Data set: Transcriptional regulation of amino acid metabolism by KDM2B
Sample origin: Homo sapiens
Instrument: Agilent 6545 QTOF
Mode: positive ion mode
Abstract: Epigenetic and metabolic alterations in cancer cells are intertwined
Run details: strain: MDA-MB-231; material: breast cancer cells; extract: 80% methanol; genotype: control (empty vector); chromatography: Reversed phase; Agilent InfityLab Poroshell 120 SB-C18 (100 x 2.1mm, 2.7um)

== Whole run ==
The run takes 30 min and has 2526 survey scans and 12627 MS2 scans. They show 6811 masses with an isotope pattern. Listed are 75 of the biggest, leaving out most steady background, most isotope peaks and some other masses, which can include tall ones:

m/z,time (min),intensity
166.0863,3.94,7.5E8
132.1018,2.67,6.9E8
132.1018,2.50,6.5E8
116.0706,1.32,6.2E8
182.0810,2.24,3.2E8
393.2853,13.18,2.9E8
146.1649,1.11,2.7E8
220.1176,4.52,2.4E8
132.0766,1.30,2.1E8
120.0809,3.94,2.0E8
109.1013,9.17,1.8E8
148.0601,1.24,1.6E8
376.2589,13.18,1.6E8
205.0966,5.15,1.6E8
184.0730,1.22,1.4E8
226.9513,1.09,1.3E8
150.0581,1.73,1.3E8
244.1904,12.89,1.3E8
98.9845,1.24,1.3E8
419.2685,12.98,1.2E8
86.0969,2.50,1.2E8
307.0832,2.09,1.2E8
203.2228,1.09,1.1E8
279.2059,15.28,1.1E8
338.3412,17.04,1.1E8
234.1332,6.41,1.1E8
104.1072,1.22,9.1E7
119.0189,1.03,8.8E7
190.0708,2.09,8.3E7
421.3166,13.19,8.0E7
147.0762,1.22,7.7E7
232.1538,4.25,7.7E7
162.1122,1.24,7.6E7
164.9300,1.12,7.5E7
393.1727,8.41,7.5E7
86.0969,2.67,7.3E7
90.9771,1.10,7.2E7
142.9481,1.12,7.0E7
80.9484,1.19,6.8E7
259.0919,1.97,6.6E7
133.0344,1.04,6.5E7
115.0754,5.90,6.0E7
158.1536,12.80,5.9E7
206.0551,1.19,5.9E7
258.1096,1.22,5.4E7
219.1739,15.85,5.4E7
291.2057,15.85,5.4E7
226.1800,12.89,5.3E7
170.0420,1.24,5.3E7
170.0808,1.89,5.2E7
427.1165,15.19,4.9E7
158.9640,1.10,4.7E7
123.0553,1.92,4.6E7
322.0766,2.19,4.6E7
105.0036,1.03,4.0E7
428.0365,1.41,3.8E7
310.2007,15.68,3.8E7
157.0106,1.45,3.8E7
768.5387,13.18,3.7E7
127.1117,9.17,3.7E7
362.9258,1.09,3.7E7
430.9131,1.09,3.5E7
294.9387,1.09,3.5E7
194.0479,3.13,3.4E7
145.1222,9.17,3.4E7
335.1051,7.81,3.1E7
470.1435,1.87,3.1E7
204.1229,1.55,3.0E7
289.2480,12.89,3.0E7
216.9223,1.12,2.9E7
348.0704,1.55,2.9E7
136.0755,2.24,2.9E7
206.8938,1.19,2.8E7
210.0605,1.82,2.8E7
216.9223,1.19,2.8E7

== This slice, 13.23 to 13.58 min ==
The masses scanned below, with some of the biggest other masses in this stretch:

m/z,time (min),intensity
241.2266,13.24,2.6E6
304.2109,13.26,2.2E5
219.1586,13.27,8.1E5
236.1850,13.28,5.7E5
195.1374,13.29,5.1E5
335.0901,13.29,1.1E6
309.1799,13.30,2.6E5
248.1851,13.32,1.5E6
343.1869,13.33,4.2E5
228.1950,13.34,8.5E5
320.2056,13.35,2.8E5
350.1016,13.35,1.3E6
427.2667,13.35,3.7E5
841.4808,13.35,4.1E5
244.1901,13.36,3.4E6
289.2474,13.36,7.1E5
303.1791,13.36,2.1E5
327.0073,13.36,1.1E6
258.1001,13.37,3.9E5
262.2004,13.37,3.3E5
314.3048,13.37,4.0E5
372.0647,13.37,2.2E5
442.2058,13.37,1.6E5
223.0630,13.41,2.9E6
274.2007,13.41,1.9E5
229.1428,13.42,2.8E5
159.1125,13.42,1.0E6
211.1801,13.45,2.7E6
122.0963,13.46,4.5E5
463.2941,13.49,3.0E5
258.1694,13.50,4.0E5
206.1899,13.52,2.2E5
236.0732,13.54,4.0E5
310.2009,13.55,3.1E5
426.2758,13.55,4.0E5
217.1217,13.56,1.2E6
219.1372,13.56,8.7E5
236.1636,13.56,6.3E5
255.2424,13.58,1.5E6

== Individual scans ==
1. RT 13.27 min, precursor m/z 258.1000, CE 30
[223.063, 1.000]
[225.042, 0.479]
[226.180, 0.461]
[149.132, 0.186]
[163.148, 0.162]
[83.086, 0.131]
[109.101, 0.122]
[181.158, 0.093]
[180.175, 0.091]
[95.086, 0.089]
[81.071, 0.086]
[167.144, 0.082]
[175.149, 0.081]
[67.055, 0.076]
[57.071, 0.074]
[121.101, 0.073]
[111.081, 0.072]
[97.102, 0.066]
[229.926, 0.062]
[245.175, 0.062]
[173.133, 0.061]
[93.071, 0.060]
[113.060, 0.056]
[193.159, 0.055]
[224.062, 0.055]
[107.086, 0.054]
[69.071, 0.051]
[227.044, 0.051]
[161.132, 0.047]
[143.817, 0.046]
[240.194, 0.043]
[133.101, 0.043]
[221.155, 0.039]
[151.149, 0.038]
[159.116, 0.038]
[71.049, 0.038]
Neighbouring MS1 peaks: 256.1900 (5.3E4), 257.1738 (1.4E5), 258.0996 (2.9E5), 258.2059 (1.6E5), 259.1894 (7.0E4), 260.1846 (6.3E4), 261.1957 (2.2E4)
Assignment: Likely siloxane background ion. Confidence 0.95.

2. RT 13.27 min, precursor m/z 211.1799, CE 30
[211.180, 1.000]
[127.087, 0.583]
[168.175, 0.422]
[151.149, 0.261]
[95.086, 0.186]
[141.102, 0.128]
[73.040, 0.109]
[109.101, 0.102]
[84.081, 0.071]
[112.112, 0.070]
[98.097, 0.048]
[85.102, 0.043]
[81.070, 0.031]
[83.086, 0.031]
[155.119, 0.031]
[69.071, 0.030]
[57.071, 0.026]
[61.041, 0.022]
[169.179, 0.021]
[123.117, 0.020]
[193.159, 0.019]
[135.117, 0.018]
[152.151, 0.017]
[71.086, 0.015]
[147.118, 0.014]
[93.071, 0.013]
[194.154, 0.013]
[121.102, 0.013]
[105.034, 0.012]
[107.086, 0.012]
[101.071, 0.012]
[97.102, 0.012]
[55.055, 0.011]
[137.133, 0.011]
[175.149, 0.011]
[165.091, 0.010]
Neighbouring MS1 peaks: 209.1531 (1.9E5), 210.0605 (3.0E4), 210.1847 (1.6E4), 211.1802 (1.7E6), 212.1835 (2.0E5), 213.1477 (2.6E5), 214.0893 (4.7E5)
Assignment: Assigned ions: 168.175 C11H22N+, 151.149 C11H19+, 127.087 C6H11N2O+, 95.086 C7H11+. Composition C12H23N2O+; not identified further. Confidence 0.97.

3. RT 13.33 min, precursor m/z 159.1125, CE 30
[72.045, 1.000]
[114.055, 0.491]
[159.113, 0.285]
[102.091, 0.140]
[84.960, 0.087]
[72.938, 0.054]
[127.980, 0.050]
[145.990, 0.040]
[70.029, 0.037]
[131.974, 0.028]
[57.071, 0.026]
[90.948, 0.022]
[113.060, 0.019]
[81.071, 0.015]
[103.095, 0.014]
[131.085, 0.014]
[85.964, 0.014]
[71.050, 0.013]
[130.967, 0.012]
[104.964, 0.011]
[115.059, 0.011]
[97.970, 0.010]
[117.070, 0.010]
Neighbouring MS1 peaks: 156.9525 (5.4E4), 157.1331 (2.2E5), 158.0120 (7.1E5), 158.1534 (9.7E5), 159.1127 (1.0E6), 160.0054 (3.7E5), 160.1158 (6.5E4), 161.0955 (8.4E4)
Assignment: Tentatively N,N-dimethylmorpholine-4-carboxamide, CN(C)C(=O)N1CCOCC1 (C7H14N2O2, [M+H]+). Confidence 0.55.
Structure candidates for C7H14N2O2 [M+H]+, most likely first:
0.55 N,N-dimethylmorpholine-4-carboxamide, CN(C)C(=O)N1CCOCC1
0.45 none of these

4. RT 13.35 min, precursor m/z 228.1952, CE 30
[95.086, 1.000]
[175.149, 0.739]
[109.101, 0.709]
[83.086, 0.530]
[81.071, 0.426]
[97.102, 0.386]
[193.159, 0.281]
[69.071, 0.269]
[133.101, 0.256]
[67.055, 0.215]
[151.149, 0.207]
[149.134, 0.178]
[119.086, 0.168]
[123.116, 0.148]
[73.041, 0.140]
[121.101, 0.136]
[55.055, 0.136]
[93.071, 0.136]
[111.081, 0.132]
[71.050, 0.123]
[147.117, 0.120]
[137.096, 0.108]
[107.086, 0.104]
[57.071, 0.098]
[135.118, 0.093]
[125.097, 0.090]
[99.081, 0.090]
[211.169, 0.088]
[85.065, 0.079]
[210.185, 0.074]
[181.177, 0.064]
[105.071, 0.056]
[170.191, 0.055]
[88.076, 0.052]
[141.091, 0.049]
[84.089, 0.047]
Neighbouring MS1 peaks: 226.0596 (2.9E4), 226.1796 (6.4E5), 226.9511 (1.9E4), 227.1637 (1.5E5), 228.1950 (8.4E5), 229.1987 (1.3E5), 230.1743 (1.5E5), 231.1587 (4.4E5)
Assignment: Peaks explained: 175.149 C13H19+, 109.101 C8H13+, 95.086 C7H11+, 83.086 C6H11+. Composition C13H26NO2+; not identified further. Confidence 1.00.

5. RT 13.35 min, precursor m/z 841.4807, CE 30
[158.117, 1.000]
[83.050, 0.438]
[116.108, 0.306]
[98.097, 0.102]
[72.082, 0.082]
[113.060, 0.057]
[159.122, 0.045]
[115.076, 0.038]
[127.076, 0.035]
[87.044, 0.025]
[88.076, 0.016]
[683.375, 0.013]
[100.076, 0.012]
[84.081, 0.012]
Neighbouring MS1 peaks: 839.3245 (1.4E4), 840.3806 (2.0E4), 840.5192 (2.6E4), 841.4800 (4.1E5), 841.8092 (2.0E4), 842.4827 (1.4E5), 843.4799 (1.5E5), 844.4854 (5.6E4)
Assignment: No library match. No formula scored well. Small ions: 116.108 C6H14NO+, 113.060 C6H9O2+, 98.097 C6H12N+, 83.050 C5H7O+.

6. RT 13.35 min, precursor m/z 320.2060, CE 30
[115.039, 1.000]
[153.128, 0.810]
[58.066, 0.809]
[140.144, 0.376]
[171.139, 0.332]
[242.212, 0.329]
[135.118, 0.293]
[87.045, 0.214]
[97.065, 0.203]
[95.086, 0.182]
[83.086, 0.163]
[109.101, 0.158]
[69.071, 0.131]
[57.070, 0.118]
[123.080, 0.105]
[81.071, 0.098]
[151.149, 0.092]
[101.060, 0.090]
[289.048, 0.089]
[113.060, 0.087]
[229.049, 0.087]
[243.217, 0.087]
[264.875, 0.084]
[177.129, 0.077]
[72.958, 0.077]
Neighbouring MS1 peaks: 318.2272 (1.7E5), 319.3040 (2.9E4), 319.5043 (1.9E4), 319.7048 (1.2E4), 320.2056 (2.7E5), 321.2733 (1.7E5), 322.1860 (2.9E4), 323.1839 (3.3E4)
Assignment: Peaks explained: 171.139 C10H19O2+, 153.128 C10H17O+, 115.039 C5H7O3+. Composition C15H30NO6+; not identified further. Confidence 0.95.

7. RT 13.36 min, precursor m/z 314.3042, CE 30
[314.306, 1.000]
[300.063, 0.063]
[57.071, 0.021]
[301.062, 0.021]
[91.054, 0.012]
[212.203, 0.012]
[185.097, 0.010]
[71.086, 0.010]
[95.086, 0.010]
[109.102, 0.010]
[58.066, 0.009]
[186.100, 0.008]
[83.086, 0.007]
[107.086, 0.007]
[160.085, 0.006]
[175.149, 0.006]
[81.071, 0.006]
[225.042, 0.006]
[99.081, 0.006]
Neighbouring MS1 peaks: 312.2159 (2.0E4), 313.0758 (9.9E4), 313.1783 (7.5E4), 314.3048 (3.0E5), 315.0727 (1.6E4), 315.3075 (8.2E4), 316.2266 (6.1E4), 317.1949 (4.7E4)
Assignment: Best ion formula, uncertain: C19H40NO2+. This scan alone may not settle the call.

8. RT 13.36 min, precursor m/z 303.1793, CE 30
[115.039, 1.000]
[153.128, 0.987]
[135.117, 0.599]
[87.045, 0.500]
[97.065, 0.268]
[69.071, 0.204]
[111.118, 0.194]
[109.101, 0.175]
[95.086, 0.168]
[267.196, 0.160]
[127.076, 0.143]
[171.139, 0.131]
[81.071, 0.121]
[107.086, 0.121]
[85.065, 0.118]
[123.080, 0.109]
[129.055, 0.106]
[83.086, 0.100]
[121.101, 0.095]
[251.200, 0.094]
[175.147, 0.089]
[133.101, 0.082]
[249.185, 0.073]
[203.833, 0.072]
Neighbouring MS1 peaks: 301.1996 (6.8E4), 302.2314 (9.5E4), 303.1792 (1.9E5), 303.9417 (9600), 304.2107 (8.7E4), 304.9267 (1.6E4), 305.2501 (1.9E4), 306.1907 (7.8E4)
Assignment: Assigned product ions: 153.128 C10H17O+, 135.117 C10H15+, 115.039 C5H7O3+. C15H27O6+; most likely C15H26O6 as [M+H]+. No structure assigned. Confidence 0.77.

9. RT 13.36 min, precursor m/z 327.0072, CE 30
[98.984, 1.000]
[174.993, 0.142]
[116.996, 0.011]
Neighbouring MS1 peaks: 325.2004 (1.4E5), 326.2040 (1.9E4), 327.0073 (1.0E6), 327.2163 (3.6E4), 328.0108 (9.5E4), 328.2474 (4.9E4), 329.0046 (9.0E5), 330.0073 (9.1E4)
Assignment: Best ion formula, uncertain: C9H19Cl3O4P+. Confidence 0.80.
Structure candidates for C9H18Cl3O4P [M+H]+, most likely first:
0.19 Tris(2-chloropropyl) phosphate, CC(Cl)COP(=O)(OCC(C)Cl)OCC(C)Cl
0.17 Tris(1-chloro-2-propyl)phosphate, CC(CCl)OP(=O)(OC(C)CCl)OC(C)CCl
0.06 bis(1-chloropropan-2-yl) 2-chloropropyl phosphate, CC(Cl)COP(=O)(OC(C)CCl)OC(C)CCl
0.04 1-chloropropan-2-yl bis(2-chloropropyl) phosphate, CC(Cl)COP(=O)(OCC(C)Cl)OC(C)CCl
0.04 Tris(3-chloropropyl) phosphate, O=P(OCCCCl)(OCCCCl)OCCCCl
0.50 none of these

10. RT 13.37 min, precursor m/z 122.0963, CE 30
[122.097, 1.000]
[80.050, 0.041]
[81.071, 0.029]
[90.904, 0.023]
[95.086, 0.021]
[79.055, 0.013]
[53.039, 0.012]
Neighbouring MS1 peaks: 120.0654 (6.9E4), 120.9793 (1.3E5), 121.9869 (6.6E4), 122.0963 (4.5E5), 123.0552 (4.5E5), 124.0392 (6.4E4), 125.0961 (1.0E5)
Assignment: Composition C8H12N+; not identified further. Confidence 1.00.

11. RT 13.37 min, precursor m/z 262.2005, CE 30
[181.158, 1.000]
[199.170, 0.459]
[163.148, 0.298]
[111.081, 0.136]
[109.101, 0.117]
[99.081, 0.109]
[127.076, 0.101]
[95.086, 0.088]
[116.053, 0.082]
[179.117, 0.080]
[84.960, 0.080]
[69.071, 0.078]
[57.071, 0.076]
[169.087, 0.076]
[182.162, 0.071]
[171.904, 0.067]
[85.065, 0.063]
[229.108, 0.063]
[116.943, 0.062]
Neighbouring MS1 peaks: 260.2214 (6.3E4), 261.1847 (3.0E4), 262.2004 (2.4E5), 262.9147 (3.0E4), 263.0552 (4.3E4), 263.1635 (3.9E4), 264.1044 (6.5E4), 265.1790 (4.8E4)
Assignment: Fragment formulas: 199.170 C12H23O2+, 163.148 C12H19+, 111.081 C7H11O+. C13H28NO4+; most likely C13H24O4 as [M+NH4]+. No structure assigned. Confidence 0.85.

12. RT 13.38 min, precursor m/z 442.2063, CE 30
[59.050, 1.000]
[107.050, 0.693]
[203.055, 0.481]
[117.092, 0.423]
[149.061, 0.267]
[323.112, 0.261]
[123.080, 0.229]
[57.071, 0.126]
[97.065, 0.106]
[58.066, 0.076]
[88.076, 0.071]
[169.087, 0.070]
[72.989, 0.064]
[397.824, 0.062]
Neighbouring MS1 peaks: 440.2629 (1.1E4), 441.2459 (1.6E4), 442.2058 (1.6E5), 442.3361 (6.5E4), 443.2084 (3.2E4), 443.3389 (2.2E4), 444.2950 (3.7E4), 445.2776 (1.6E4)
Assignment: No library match. No formula scored well. Small ions: 117.092 C6H13O2+, 107.050 C7H7O+, 97.065 C6H9O+, 88.076 C4H10NO+, 58.066 C3H8N+.

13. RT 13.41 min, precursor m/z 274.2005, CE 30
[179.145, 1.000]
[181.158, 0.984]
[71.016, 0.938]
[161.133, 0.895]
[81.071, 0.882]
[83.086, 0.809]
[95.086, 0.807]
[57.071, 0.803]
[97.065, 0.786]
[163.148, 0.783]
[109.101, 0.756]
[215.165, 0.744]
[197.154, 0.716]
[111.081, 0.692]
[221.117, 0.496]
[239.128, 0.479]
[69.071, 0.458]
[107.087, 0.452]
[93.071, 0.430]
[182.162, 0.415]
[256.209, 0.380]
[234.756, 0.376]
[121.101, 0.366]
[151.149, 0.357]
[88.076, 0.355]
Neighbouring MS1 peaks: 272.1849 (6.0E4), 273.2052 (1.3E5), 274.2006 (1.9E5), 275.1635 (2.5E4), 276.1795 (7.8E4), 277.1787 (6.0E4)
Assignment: Assigned product ions: 161.133 C12H17+, 81.071 C6H9+. Composition C14H28NO4+; not identified further. Confidence 0.97.

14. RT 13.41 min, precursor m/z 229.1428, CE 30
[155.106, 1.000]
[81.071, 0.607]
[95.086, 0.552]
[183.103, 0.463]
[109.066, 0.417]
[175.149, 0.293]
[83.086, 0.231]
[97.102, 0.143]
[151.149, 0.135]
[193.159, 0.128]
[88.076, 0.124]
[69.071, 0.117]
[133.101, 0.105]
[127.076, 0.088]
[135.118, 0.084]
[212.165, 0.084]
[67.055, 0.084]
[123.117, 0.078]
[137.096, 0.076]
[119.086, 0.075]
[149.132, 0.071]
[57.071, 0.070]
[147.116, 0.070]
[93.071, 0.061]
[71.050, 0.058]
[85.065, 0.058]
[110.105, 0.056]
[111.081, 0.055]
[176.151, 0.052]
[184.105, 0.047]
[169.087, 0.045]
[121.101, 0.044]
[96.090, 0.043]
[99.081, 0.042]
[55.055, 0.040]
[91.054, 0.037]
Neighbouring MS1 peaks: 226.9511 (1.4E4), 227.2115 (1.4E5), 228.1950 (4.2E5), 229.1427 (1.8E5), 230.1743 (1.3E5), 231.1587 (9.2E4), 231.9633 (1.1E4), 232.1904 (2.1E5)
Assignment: Peaks explained: 95.086 C7H11+, 81.071 C6H9+. C12H21O4+; most likely C12H20O4 as [M+H]+. No structure assigned. Confidence 0.99.

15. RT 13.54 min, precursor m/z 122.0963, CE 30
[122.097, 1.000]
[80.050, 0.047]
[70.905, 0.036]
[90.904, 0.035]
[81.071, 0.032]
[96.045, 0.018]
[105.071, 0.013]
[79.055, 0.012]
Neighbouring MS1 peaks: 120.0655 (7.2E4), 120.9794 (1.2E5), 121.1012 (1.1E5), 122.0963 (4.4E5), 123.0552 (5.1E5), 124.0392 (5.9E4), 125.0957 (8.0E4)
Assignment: Assigned product ions: 105.071 C8H9+, 81.071 C6H9+, 80.050 C5H6N+. Composition C8H12N+; not identified further. Confidence 0.99.

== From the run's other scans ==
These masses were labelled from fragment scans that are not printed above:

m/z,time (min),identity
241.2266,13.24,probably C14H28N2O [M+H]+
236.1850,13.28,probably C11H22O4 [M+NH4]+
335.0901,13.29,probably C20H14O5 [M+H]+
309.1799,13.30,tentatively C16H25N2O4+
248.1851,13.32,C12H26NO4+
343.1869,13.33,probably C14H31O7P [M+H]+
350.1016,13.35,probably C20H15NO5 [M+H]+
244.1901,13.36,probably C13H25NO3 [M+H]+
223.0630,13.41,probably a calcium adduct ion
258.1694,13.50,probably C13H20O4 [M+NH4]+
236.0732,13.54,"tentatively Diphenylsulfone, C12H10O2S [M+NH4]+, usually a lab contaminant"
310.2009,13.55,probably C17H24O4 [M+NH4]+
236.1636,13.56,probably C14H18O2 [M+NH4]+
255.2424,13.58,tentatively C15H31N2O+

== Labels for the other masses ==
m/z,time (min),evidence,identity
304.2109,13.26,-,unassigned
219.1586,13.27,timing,probably [M+H]+ of the molecule that gives 236.1850 (C11H22O4)
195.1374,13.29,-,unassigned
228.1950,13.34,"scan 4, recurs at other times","C13H26NO2+ (perhaps background, or a peak's tail)"
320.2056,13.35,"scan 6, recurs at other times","C15H30NO6+ (perhaps background, or a peak's tail)"
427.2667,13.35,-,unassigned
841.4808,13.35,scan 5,unassigned
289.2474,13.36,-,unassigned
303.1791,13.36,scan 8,probably C15H26O6 [M+H]+
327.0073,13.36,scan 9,tentatively C9H19Cl3O4P+
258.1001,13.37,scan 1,probably a siloxane background ion
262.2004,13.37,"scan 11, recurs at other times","probably C13H24O4 [M+NH4]+ (perhaps background, or a peak's tail)"
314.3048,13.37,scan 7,tentatively C19H40NO2+
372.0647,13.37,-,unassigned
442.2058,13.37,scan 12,unassigned
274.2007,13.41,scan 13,C14H28NO4+
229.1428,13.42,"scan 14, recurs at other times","probably C12H20O4 [M+H]+ (perhaps background, or a peak's tail)"
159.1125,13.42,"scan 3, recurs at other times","tentatively N,N-dimethylmorpholine-4-carboxamide, C7H14N2O2 [M+H]+ (perhaps background, or a peak's tail)"
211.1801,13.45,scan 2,C12H23N2O+
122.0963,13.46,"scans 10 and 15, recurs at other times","C8H12N+ (perhaps background, or a peak's tail)"
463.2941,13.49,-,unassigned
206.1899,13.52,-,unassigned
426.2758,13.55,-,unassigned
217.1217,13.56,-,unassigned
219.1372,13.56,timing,probably [M+H]+ of the molecule that gives 236.1636 (C14H18O2)

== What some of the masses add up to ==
- At 13.28 min, 2 masses probably come from one molecule, C11H22O4: 236.1850 [M+NH4]+ and 219.1586 [M+H]+.
- At 13.56 min, 2 masses probably come from one molecule, C14H18O2: 236.1636 [M+NH4]+ and 219.1372 [M+H]+.